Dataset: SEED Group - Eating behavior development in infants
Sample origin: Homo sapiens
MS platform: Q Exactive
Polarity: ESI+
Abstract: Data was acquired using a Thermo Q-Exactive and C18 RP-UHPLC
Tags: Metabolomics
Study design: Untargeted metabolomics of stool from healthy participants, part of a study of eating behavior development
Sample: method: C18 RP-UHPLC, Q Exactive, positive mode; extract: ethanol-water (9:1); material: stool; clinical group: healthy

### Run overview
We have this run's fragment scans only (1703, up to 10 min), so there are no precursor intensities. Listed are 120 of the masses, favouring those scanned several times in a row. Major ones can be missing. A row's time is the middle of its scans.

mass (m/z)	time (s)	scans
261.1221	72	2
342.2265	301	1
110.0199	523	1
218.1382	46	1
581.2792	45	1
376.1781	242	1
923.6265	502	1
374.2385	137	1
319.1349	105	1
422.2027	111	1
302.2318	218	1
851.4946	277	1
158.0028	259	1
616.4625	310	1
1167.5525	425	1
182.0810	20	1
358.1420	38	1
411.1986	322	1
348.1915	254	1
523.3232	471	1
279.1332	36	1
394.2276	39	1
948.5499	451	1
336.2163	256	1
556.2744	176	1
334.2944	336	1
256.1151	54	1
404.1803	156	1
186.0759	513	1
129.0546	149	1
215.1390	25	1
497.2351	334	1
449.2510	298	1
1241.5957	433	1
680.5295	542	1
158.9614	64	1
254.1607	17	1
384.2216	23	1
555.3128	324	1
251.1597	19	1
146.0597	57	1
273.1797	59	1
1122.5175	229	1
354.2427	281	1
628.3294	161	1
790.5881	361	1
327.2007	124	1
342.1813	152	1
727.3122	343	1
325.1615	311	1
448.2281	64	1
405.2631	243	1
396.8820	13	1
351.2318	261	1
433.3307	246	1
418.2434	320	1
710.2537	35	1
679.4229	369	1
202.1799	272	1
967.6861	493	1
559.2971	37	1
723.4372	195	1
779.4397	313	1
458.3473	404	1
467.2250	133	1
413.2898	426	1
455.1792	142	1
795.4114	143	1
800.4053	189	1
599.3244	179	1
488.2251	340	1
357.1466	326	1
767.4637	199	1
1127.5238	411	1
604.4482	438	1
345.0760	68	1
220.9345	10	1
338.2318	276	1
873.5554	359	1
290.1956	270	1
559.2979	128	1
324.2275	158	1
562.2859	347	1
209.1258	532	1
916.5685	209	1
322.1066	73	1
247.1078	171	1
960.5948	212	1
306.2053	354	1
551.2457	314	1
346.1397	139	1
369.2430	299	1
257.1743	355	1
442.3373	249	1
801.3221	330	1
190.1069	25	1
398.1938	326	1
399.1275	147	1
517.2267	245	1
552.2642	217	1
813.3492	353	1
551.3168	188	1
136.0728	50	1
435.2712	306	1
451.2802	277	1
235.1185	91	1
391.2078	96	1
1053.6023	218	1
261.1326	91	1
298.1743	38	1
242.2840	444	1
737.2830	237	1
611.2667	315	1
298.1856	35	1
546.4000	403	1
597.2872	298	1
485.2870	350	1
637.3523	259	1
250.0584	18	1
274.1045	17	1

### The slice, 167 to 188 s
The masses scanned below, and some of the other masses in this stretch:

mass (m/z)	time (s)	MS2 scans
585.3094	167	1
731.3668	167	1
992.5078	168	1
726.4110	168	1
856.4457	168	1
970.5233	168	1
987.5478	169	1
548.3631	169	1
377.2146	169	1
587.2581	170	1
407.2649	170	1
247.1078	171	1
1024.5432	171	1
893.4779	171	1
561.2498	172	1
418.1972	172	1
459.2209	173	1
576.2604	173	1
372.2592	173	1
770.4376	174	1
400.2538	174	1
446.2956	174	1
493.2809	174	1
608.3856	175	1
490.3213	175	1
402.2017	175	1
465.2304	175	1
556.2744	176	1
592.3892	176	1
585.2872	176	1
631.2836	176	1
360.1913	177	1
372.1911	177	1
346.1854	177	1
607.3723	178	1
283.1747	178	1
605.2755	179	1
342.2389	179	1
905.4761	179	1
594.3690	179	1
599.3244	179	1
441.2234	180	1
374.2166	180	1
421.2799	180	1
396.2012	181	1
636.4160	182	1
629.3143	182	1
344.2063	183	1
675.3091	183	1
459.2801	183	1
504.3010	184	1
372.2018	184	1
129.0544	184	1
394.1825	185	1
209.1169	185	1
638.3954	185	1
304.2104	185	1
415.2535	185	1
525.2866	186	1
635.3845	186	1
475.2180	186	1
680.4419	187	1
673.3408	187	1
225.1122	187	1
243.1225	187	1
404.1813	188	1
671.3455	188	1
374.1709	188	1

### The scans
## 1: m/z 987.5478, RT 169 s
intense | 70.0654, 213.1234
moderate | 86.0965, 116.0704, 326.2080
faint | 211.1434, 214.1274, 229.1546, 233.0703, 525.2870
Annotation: Low-mass fragments fit 116.0704 C5H10NO2+, 86.0965 C5H12N+, 70.0654 C4H8N+. Commonly read as 70.0654 (proline immonium), though other structures fit.

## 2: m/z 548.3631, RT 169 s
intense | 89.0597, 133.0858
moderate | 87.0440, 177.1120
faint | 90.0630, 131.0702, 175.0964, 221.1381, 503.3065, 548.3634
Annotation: Likely formula C24H50O12 ([M+NH4]+, ion C24H54NO12+). Class: Organooxygen compounds.
Peak formulas, by exact mass: 548.3634 C24H54NO12+ precursor; 503.3065 C22H47O12+ (C2H7N lost); 177.1120 C8H17O4+; 89.0597 C4H9O2+; 87.0440 C4H7O2+
Candidates for C24H50O12 [M+NH4]+, with the chance of each: CCOCCOCCOCCOCCOCCOCCOCCOCCOCCOCCOCCO (in silico) (13%); other (87%)

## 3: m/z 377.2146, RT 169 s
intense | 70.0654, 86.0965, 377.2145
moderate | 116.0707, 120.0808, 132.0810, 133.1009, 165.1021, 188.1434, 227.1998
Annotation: Low-mass fragments fit 165.1021 C9H13N2O+, 132.0810 C9H10N+, 120.0808 C8H10N+, 116.0707 C5H10NO2+, 86.0965 C5H12N+, 70.0654 C4H8N+. Commonly read as 120.0808 (phenylalanine immonium), 70.0654 (proline immonium), though other structures fit. Candidate ion formulas, none certain: C14H29N6O6+ 0.19.

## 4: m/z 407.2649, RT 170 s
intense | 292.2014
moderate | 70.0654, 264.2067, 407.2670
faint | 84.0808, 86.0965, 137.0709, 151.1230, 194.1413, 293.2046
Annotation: Tentative composition C21H35N4O4+. Class: Carboxylic acids and derivatives.
Peak formulas, by exact mass: 407.2670 C21H35N4O4+ precursor; 292.2014 C16H26N3O2+; 264.2067 C15H26N3O+; 151.1230 C9H15N2+; 137.0709 C7H9N2O+; 86.0965 C5H12N+; 70.0654 C4H8N+

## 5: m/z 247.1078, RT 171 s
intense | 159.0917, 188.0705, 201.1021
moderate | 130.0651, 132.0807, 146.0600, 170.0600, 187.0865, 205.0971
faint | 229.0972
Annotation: C13H14N2O3, seen as [M+H]+. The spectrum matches N-Acetyltryptophan, c1ccc2[nH]cc(CC(NC(C)=O)C(=O)O)c2c1 (MSI level 2). Compound class: Carboxylic acids and derivatives.
Peak formulas, by exact mass: 229.0972 C13H13N2O2+ (H2O lost); 205.0971 C11H13N2O2+ (C2H2O lost); 201.1021 C12H13N2O+ (CH2O2 lost); 188.0705 C11H10NO2+ (piece *C(Cc1c[nH]c2ccccc12)C(=O)O); 187.0865 C11H11N2O+ (C2H4O2 lost); 170.0600 C11H8NO+ (C2H7NO2 lost); 159.0917 C10H11N2+ tryptophan immonium; 146.0600 C9H8NO+; 132.0807 C9H10N+ (piece *Cc1c[nH]c2ccccc12); 130.0651 C9H8N+ indolylmethyl (quinolinium)

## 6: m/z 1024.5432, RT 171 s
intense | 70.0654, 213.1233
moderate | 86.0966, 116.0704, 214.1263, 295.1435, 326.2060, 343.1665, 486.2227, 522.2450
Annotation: Low-mass fragments fit 116.0704 C5H10NO2+, 86.0966 C5H12N+, 70.0654 C4H8N+. Commonly read as 70.0654 (proline immonium), though other structures fit.

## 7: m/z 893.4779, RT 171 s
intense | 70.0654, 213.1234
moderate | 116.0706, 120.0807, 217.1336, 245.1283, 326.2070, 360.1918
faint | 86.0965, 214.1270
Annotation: Tentative composition C45H65N8O11+.
Peak formulas, by exact mass: 326.2070 C16H28N3O4+; 245.1283 C14H17N2O2+; 217.1336 C13H17N2O+; 213.1234 C10H17N2O3+; 120.0807 C8H10N+; 116.0706 C5H10NO2+; 86.0965 C5H12N+; 70.0654 C4H8N+

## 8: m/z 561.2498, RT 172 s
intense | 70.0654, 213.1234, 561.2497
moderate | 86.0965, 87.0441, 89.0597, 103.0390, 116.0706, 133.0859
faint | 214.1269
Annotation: Candidate ion formulas, none certain: C21H41N2O15+ 0.83. If C21H41N2O15+: peaks explained: 213.1234 C10H17N2O3+, 116.0706 C5H10NO2+, 103.0390 C4H7O3+, 89.0597 C4H9O2+, 87.0441 C4H7O2+, 86.0965 C5H12N+, 70.0654 C4H8N+.

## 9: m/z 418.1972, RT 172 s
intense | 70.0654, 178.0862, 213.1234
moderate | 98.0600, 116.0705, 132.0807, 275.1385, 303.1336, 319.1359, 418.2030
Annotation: Likely formula C21H27N3O6 ([M+H]+, ion C21H28N3O6+).
Peak formulas, by exact mass: 303.1336 C16H19N2O4+; 275.1385 C15H19N2O3+; 213.1234 C10H17N2O3+; 178.0862 C10H12NO2+; 132.0807 C9H10N+; 116.0705 C5H10NO2+; 98.0600 C5H8NO+; 70.0654 C4H8N+

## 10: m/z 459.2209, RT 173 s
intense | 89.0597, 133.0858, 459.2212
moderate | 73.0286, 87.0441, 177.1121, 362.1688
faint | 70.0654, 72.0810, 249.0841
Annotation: Low-mass fragments fit 89.0597 C4H9O2+, 87.0441 C4H7O2+, 73.0286 C3H5O2+, 72.0810 C4H10N+, 70.0654 C4H8N+. Commonly read as 89.0597 (polyethylene glycol unit), though other structures fit.

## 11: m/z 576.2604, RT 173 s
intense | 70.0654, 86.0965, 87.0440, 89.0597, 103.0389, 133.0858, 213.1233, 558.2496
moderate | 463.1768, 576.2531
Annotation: Tentative composition C34H34N5O4+.
Peak formulas, by exact mass: 558.2496 C34H32N5O3+ (H2O lost); 463.1768 C28H23N4O3+; 213.1233 C10H17N2O3+; 103.0389 C4H7O3+; 87.0440 C4H7O2+; 86.0965 C5H12N+; 70.0654 C4H8N+

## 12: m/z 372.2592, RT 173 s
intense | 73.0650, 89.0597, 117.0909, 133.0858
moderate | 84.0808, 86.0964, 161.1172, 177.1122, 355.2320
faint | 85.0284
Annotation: Likely CCOCCOCCOCCOCCOCCOCCOCCO (C16H34O8, [M+NH4]+). Class: Organooxygen compounds.
Peak formulas, by exact mass: 355.2320 C16H35O8+ (NH3 lost); 177.1122 C8H17O4+; 161.1172 C8H17O3+ (piece *CCOCCOCCOCC); 117.0909 C6H13O2+ (piece *CCOCCOCC); 89.0597 C4H9O2+; 85.0284 C4H5O2+; 73.0650 C4H9O+ (piece *CCOCC)
Candidates for C16H34O8 [M+NH4]+, with the chance of each: CCOCCOCCOCCOCCOCCOCCOCCO (71%); other (29%)

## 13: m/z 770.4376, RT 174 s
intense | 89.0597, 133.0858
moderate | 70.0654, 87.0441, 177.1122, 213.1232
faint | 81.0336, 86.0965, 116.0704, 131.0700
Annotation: Low-mass fragments fit 116.0704 C5H10NO2+, 89.0597 C4H9O2+, 87.0441 C4H7O2+, 81.0336 C5H5O+, 70.0654 C4H8N+. Commonly read as 89.0597 (polyethylene glycol unit), 70.0654 (proline immonium), though other structures fit.

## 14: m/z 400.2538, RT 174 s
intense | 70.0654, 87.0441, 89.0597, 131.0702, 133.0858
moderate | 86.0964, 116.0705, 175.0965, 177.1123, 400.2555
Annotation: Tentative composition C17H38NO9+.
Peak formulas, by exact mass: 400.2555 C17H38NO9+ precursor; 177.1123 C8H17O4+; 175.0965 C8H15O4+; 131.0702 C6H11O3+; 89.0597 C4H9O2+; 87.0441 C4H7O2+

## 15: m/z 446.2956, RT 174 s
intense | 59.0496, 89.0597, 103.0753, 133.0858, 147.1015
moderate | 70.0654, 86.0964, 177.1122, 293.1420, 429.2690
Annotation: Likely nonaethylene glycol monomethyl ether, COCCOCCOCCOCCOCCOCCOCCOCCOCCO (C19H40O10, [M+NH4]+). Class: Organooxygen compounds.
Peak formulas, by exact mass: 429.2690 C19H41O10+ (NH3 lost); 177.1122 C8H17O4+; 147.1015 C7H15O3+ (piece *CCOCCOCCOC); 103.0753 C5H11O2+ (piece *CCOCCOC); 89.0597 C4H9O2+; 59.0496 C3H7O+
Candidates for C19H40O10 [M+NH4]+, with the chance of each: nonaethylene glycol monomethyl ether, COCCOCCOCCOCCOCCOCCOCCOCCOCCO (73%); other (27%)

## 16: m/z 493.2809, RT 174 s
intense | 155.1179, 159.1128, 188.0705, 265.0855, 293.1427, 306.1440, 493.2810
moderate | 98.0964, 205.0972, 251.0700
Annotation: [M+H]+ of C28H36N4O4; a weak lead is O=C1C2c3cc(ccc3OC2c2ccc(O)cc2)C2CC(O)=NCCCN1CCCCNCCCN2 or something close to it. A better scan would help confirm this.
Peak formulas, by exact mass: 493.2810 C28H37N4O4+ precursor; 306.1440 C15H20N3O4+; 265.0855 C17H13O3+; 251.0700 C16H11O3+; 205.0972 C11H13N2O2+; 188.0705 C11H10NO2+; 159.1128 C7H15N2O2+; 155.1179 C8H15N2O+; 98.0964 C6H12N+
Candidates for C28H36N4O4 [M+H]+, with the chance of each: O=C1C2c3cc(ccc3OC2c2ccc(O)cc2)C2CC(O)=NCCCN1CCCCNCCCN2 (28%); O=C1CC2NCCCNCCCCN(CCCN1)C(=O)C=Cc1ccc(O)c(c1)Oc1ccc2cc1 (10%); O=C1CC2NCCCNCCCCN(CCCN1)C(=O)C1c3c(cccc32)OC1c1ccc(O)cc1 (9%); O=C1CC2NCCCCNCCCN(CCCN1)C(=O)C1c3cc2ccc3OC1c1ccc(O)cc1 (5%); other (48%)

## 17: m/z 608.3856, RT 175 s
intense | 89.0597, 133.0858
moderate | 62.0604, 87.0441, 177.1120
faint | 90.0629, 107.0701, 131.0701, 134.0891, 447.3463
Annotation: Composition C26H58NO14+; not identified further. Class: Organooxygen compounds.
Peak formulas, by exact mass: 177.1120 C8H17O4+; 89.0597 C4H9O2+; 87.0441 C4H7O2+

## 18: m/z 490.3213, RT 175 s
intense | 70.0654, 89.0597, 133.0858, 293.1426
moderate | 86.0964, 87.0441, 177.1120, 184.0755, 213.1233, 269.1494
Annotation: Tentative composition C21H48NO11+.
Peak formulas, by exact mass: 184.0755 C12H10NO+; 177.1120 C8H17O4+; 89.0597 C4H9O2+; 87.0441 C4H7O2+

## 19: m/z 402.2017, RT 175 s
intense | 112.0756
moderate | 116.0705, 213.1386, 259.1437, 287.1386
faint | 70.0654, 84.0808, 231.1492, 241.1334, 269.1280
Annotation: Likely formula C21H27N3O5 ([M+H]+, ion C21H28N3O5+).
Peak formulas, by exact mass: 287.1386 C16H19N2O3+; 269.1280 C16H17N2O2+; 259.1437 C15H19N2O2+; 231.1492 C14H19N2O+; 213.1386 C14H17N2+; 116.0705 C5H10NO2+; 112.0756 C6H10NO+; 84.0808 C5H10N+; 70.0654 C4H8N+

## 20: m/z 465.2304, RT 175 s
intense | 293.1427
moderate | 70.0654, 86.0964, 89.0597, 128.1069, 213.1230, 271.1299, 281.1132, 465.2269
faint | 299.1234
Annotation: Low-mass fragments fit 128.1069 C7H14NO+, 89.0597 C4H9O2+, 86.0964 C5H12N+, 70.0654 C4H8N+. Commonly read as 86.0964 (leucine or isoleucine immonium), though other structures fit.

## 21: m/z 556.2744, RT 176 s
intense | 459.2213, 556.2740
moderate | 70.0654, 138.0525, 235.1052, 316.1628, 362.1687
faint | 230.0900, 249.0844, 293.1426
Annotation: Likely formula C26H39N5O7 ([M+Na]+, ion C26H39N5NaO7+). Class: Polypeptides.
Peak formulas, by exact mass: 556.2740 C26H39N5NaO7+ precursor; 459.2213 C21H32N4NaO6+ (C5H7NO lost); 362.1687 C16H25N3NaO5+; 316.1628 C15H23N3NaO3+; 293.1426 C8H22N4NaO6+; 249.0844 C10H14N2NaO4+; 235.1052 C10H16N2NaO3+; 230.0900 C10H13N3NaO2+; 138.0525 C5H9NNaO2+; 70.0654 C4H8N+
Candidates for C26H39N5O7 [M+Na]+, with the chance of each: CCC(C)C(NC(=O)C1CCCN1C(=O)C1CCC(=O)N1)C(=O)N1CCCC1C(=O)N1CCCC1C(=O)O (in silico) (9%); CC(C)CC(NC(=O)C1CCCN1C(=O)C1CCC(=O)N1)C(=O)N1CCCC1C(=O)N1CCCC1C(=O)O (in silico) (4%); other (87%)

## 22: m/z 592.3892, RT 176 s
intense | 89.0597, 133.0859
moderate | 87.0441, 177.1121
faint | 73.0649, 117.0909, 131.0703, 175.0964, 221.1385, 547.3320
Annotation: Likely formula C26H54O13 ([M+NH4]+, ion C26H58NO13+). Class: Organooxygen compounds.
Peak formulas, by exact mass: 177.1121 C8H17O4+; 89.0597 C4H9O2+; 87.0441 C4H7O2+
Candidates for C26H54O13 [M+NH4]+, with the chance of each: CCOCCOCCOCCOCCOCCOCCOCCOCCOCCOCCOCCOCCO (43%); OCCOCCOCCOCCOCCOCCCCOCCOCCOCCOCCOCCOCCO (5%); other (52%)

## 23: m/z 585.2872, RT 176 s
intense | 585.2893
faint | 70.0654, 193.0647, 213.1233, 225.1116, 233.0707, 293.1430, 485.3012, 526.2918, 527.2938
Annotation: Low-mass fragments fit 70.0654 C4H8N+. Commonly read as 70.0654 (proline immonium), though other structures fit.

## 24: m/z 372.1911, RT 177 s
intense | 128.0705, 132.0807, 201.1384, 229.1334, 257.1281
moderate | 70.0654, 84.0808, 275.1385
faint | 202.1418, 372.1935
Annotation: Likely formula C20H25N3O4 ([M+H]+, ion C20H26N3O4+). Class: Carboxylic acids and derivatives.
Peak formulas, by exact mass: 372.1935 C20H26N3O4+ precursor; 275.1385 C15H19N2O3+ (C5H7NO lost); 257.1281 C15H17N2O2+; 229.1334 C14H17N2O+; 201.1384 C13H17N2+; 132.0807 C9H10N+; 128.0705 C6H10NO2+; 84.0808 C5H10N+; 70.0654 C4H8N+

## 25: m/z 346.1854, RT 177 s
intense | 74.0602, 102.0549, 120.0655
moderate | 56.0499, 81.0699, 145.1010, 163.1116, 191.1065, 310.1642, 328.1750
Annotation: Composition C16H28NO7+; not identified further.
Peak formulas, by exact mass: 328.1750 C16H26NO6+ (H2O lost); 310.1642 C16H24NO5+ (2 H2O lost); 163.1116 C11H15O+; 145.1010 C11H13+; 120.0655 C4H10NO3+; 102.0549 C4H8NO2+; 81.0699 C6H9+; 74.0602 C3H8NO+; 56.0499 C3H6N+

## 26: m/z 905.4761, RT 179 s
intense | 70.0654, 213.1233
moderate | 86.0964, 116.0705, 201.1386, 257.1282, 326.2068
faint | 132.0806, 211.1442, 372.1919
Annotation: Low-mass fragments fit 132.0806 C9H10N+, 116.0705 C5H10NO2+, 86.0964 C5H12N+, 70.0654 C4H8N+. Commonly read as 70.0654 (proline immonium), though other structures fit.

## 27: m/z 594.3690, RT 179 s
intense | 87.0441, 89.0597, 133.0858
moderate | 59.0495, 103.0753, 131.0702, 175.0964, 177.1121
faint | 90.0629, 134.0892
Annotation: Likely formula C25H52O14 ([M+NH4]+, ion C25H56NO14+).
Peak formulas, by exact mass: 177.1121 C8H17O4+; 175.0964 C8H15O4+; 131.0702 C6H11O3+; 103.0753 C5H11O2+; 89.0597 C4H9O2+; 87.0441 C4H7O2+; 59.0495 C3H7O+

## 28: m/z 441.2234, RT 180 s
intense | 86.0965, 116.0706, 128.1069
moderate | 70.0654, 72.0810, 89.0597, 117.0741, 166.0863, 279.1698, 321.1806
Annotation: Likely formula C21H32N2O8 ([M+H]+, ion C21H33N2O8+). Class: Carboxylic acids and derivatives.
Peak formulas, by exact mass: 321.1806 C17H25N2O4+; 279.1698 C15H23N2O3+; 166.0863 C9H12NO2+; 128.1069 C7H14NO+; 116.0706 C5H10NO2+; 89.0597 C4H9O2+; 86.0965 C5H12N+; 72.0810 C4H10N+; 70.0654 C4H8N+
Candidates for C21H32N2O8 [M+H]+, with the chance of each: CC(C)CC(NC1OC(CO)C(O)C(O)C1O)C(=O)NC(Cc1ccccc1)C(=O)O (in silico) (11%); other (89%)

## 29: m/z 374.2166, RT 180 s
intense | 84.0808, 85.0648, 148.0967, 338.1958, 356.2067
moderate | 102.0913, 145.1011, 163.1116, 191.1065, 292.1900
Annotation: Tentative composition C18H32NO7+.
Peak formulas, by exact mass: 356.2067 C18H30NO6+ (H2O lost); 338.1958 C18H28NO5+ (2 H2O lost); 292.1900 C17H26NO3+; 191.1065 C12H15O2+; 163.1116 C11H15O+; 148.0967 C6H14NO3+; 145.1011 C11H13+; 102.0913 C5H12NO+; 85.0648 C5H9O+; 84.0808 C5H10N+

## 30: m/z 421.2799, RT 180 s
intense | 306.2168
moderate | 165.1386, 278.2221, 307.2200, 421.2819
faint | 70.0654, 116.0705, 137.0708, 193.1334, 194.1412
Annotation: Low-mass fragments fit 165.1386 C10H17N2+, 70.0654 C4H8N+. Candidate ion formulas, none certain: C22H37N4O4+ 0.32.

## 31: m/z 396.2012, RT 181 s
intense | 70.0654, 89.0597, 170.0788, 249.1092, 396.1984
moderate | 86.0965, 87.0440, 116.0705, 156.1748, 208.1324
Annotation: Low-mass fragments fit 156.1748 C10H22N+, 116.0705 C5H10NO2+, 89.0597 C4H9O2+, 87.0440 C4H7O2+, 86.0965 C5H12N+, 70.0654 C4H8N+. Commonly read as 89.0597 (polyethylene glycol unit), 86.0965 (leucine or isoleucine immonium), 70.0654 (proline immonium), though other structures fit.

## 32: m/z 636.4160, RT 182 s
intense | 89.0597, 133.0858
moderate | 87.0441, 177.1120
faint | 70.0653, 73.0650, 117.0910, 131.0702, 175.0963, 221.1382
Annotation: Likely formula C28H58O14 ([M+NH4]+, ion C28H62NO14+). Class: Organooxygen compounds.
Peak formulas, by exact mass: 177.1120 C8H17O4+; 131.0702 C6H11O3+; 89.0597 C4H9O2+; 87.0441 C4H7O2+
Candidates for C28H58O14 [M+NH4]+, with the chance of each: CCOCCOCCOCCOCCOCCOCCOCCOCCOCCOCCOCCOCCOCCO (19%); OCCOCCOCCOCCOCCOCCOCCCCOCCOCCOCCOCCOCCOCCO (in silico) (13%); other (68%)

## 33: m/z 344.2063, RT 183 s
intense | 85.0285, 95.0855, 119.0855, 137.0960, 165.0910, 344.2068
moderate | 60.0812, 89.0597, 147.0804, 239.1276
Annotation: Level 3: CAR 10:2;O2 | C17H29NO6 | [M+H]+. Only the carbons, unsaturation and extra oxygens of the chain are known.
Peak formulas, by exact mass: 344.2068 C17H30NO6+ precursor; 239.1276 C13H19O4+; 165.0910 C10H13O2+; 147.0804 C10H11O+; 137.0960 C9H13O+; 119.0855 C9H11+; 95.0855 C7H11+; 89.0597 C4H9O2+; 85.0285 C4H5O2+; 60.0812 C3H10N+

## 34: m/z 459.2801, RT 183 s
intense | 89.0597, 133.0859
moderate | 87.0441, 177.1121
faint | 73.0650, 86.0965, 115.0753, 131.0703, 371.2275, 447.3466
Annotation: Best structure, with high confidence: decaethylene glycol, OCCOCCOCCOCCOCCOCCOCCOCCOCCOCCO (C20H42O11, [M+H]+). Class: Organooxygen compounds.
Peak formulas, by exact mass: 177.1121 C8H17O4+ (piece *CCOCCOCCOCCO); 131.0703 C6H11O3+; 115.0753 C6H11O2+; 89.0597 C4H9O2+ (piece *CCOCCO); 87.0441 C4H7O2+
Candidates for C20H42O11 [M+H]+, with the chance of each: decaethylene glycol, OCCOCCOCCOCCOCCOCCOCCOCCOCCOCCO (90%); other (10%)

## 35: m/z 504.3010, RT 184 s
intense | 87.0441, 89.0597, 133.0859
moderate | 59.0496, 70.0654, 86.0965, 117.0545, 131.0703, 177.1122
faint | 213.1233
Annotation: Likely formula C21H42O12 ([M+NH4]+, ion C21H46NO12+). Class: Carboxylic acids and derivatives.
Peak formulas, by exact mass: 177.1122 C8H17O4+; 131.0703 C6H11O3+; 117.0545 C5H9O3+; 89.0597 C4H9O2+; 87.0441 C4H7O2+; 59.0496 C3H7O+
Candidates for C21H42O12 [M+NH4]+, with the chance of each: O=C(O)CCOCCOCCOCCOCCOCCOCCOCCOCCOCCO (43%); COC(=O)COCCOCCOCCOCCOCCOCCOCCOCCOCCO (22%); other (35%)

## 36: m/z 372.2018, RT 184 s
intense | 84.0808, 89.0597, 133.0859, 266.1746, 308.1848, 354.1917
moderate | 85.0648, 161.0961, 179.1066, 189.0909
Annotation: Tentative composition C18H30NO7+.
Peak formulas, by exact mass: 354.1917 C18H28NO6+ (H2O lost); 308.1848 C17H26NO4+ (CH2O2 + H2O lost); 266.1746 C15H24NO3+; 189.0909 C12H13O2+; 179.1066 C11H15O2+; 161.0961 C11H13O+; 89.0597 C4H9O2+; 85.0648 C5H9O+; 84.0808 C5H10N+

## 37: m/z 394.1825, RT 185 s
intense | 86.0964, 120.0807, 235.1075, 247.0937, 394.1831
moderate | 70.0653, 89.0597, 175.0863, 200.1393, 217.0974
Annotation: Tentative composition C18H29NNaO7+. Another ion of the same compound would help confirm this.
Peak formulas, by exact mass: 394.1831 C18H29NNaO7+ precursor; 247.0937 C12H16NaO4+; 120.0807 C8H10N+; 89.0597 C4H9O2+; 86.0964 C5H12N+; 70.0653 C4H8N+

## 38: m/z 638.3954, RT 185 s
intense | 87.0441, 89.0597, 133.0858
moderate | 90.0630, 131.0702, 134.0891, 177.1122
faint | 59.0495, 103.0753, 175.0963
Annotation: Likely formula C27H56O15 ([M+NH4]+, ion C27H60NO15+).
Peak formulas, by exact mass: 177.1122 C8H17O4+; 175.0963 C8H15O4+; 131.0702 C6H11O3+; 103.0753 C5H11O2+; 89.0597 C4H9O2+; 87.0441 C4H7O2+; 59.0495 C3H7O+

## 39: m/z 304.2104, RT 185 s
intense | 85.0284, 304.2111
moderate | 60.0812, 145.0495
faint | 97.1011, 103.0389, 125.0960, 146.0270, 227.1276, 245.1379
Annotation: acylcarnitine; CAR 8:0;O; C15H29NO5; [M+H]+.
Peak formulas, by exact mass: 304.2111 C15H30NO5+ precursor; 227.1276 C12H19O4+; 145.0495 C6H9O4+; 125.0960 C8H13O+; 103.0389 C4H7O3+; 97.1011 C7H13+; 85.0284 C4H5O2+; 60.0812 C3H10N+

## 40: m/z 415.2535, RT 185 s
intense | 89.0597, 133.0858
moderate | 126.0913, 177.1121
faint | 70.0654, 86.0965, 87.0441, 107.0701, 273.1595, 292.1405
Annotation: Nonaethylene glycol, OCCOCCOCCOCCOCCOCCOCCOCCOCCO or a close isomer (C18H38O10, [M+H]+). Class: Organooxygen compounds.
Peak formulas, by exact mass: 177.1121 C8H17O4+; 89.0597 C4H9O2+; 87.0441 C4H7O2+
Candidates for C18H38O10 [M+H]+, with the chance of each: Nonaethylene glycol, OCCOCCOCCOCCOCCOCCOCCOCCOCCO (45%); other (55%)

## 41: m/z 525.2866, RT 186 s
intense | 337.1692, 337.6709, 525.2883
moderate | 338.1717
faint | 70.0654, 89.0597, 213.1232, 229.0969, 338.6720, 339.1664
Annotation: Low-mass fragments fit 89.0597 C4H9O2+, 70.0654 C4H8N+.

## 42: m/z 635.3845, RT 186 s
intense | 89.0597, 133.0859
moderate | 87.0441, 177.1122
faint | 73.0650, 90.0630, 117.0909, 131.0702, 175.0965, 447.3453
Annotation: Likely HO-PEG14-OH, OCCOCCOCCOCCOCCOCCOCCOCCOCCOCCOCCOCCOCCOCCO (C28H58O15, [M+H]+). Class: Organooxygen compounds.
Peak formulas, by exact mass: 177.1122 C8H17O4+ (piece *CCOCCOCCOCCO); 89.0597 C4H9O2+ (piece *CCOCCO); 87.0441 C4H7O2+
Candidates for C28H58O15 [M+H]+, with the chance of each: HO-PEG14-OH, OCCOCCOCCOCCOCCOCCOCCOCCOCCOCCOCCOCCOCCOCCO (83%); other (17%)

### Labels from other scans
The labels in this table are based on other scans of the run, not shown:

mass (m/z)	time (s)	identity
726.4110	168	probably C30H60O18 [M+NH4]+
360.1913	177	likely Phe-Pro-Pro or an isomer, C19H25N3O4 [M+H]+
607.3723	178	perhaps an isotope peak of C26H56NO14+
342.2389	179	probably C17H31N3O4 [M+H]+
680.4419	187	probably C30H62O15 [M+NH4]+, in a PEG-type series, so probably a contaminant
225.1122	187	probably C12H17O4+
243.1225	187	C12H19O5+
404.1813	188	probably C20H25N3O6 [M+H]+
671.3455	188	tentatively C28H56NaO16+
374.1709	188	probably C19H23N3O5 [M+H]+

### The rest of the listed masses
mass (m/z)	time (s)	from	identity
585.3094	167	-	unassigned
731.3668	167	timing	probably [M+Na]+ of the molecule that gives 726.4110 (C30H60O18)
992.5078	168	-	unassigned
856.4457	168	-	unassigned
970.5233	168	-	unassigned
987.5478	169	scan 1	unassigned
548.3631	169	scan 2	probably C24H50O12 [M+NH4]+, in a PEG-type series, so probably a contaminant
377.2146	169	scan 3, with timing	probably [M+Na]+ of the molecule that gives 372.2592 (likely CCOCCOCCOCCOCCOCCOCCOCCO), usually a lab contaminant
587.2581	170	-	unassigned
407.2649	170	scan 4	tentatively C21H35N4O4+
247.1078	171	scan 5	putatively N-Acetyltryptophan, C13H14N2O3 [M+H]+
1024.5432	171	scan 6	unassigned
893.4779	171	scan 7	tentatively C45H65N8O11+
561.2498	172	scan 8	unassigned
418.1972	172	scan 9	probably C21H27N3O6 [M+H]+
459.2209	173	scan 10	unassigned
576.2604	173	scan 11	tentatively C34H34N5O4+
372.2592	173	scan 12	likely CCOCCOCCOCCOCCOCCOCCOCCO, C16H34O8 [M+NH4]+, usually a lab contaminant
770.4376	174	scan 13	unassigned
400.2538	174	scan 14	tentatively C17H38NO9+
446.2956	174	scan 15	likely nonaethylene glycol monomethyl ether, C19H40O10 [M+NH4]+, usually a lab contaminant
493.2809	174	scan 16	tentatively O=C1C2c3cc(ccc3OC2c2ccc(O)cc2)C2CC(O)=NCCCN1CCCCNCCCN2 or an isomer, C28H36N4O4 [M+H]+
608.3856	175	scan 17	C26H58NO14+
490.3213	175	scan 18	tentatively C21H48NO11+, in a PEG-type series, so probably a contaminant
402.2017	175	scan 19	probably C21H27N3O5 [M+H]+
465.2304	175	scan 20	unassigned
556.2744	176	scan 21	probably C26H39N5O7 [M+Na]+
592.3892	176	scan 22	probably C26H54O13 [M+NH4]+, in a PEG-type series, so probably a contaminant
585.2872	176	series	likely an ethoxylated polymer, in a series with steps of C2H4O
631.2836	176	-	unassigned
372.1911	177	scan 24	probably C20H25N3O4 [M+H]+
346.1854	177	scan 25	C16H28NO7+
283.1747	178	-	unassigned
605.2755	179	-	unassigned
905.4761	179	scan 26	unassigned
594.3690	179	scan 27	probably C25H52O14 [M+NH4]+
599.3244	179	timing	probably [M+Na]+ of the molecule that gives 594.3690 (C25H52O14)
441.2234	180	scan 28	probably C21H32N2O8 [M+H]+
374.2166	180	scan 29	tentatively C18H32NO7+
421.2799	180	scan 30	unassigned
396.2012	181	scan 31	unassigned
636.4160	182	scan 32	probably C28H58O14 [M+NH4]+, in a PEG-type series, so probably a contaminant
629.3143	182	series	likely an ethoxylated polymer, in a series with steps of C2H4O
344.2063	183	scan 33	CAR 10:2;O2, C17H29NO6 [M+H]+
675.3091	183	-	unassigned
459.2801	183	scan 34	decaethylene glycol, C20H42O11 [M+H]+, usually a lab contaminant
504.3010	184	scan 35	probably C21H42O12 [M+NH4]+
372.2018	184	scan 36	tentatively C18H30NO7+
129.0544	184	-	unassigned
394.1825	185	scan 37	tentatively C18H29NNaO7+
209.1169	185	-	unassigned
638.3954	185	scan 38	probably C27H56O15 [M+NH4]+
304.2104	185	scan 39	CAR 8:0;O, C15H29NO5 [M+H]+
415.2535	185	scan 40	Nonaethylene glycol or an isomer, C18H38O10 [M+H]+, usually a lab contaminant
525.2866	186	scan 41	unassigned
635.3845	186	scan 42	likely HO-PEG14-OH, C28H58O15 [M+H]+, usually a lab contaminant
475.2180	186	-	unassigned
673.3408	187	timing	probably [M+K]+ of the molecule that gives 635.3845 (likely HO-PEG14-OH), usually a lab contaminant

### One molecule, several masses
- At 168 s, 2 masses probably come from one molecule, C30H60O18: 726.4110 [M+NH4]+ and 731.3668 [M+Na]+.
- At 173 s, 2 masses probably come from one molecule, likely CCOCCOCCOCCOCCOCCOCCOCCO (C16H34O8), usually a lab contaminant: 372.2592 [M+NH4]+ and 377.2146 [M+Na]+.
- At 179 s, 2 masses probably come from one molecule, C25H52O14: 594.3690 [M+NH4]+ and 599.3244 [M+Na]+.
- At 186 s, 2 masses probably come from one molecule, likely HO-PEG14-OH (C28H58O15), usually a lab contaminant: 635.3845 [M+H]+ and 673.3408 [M+K]+.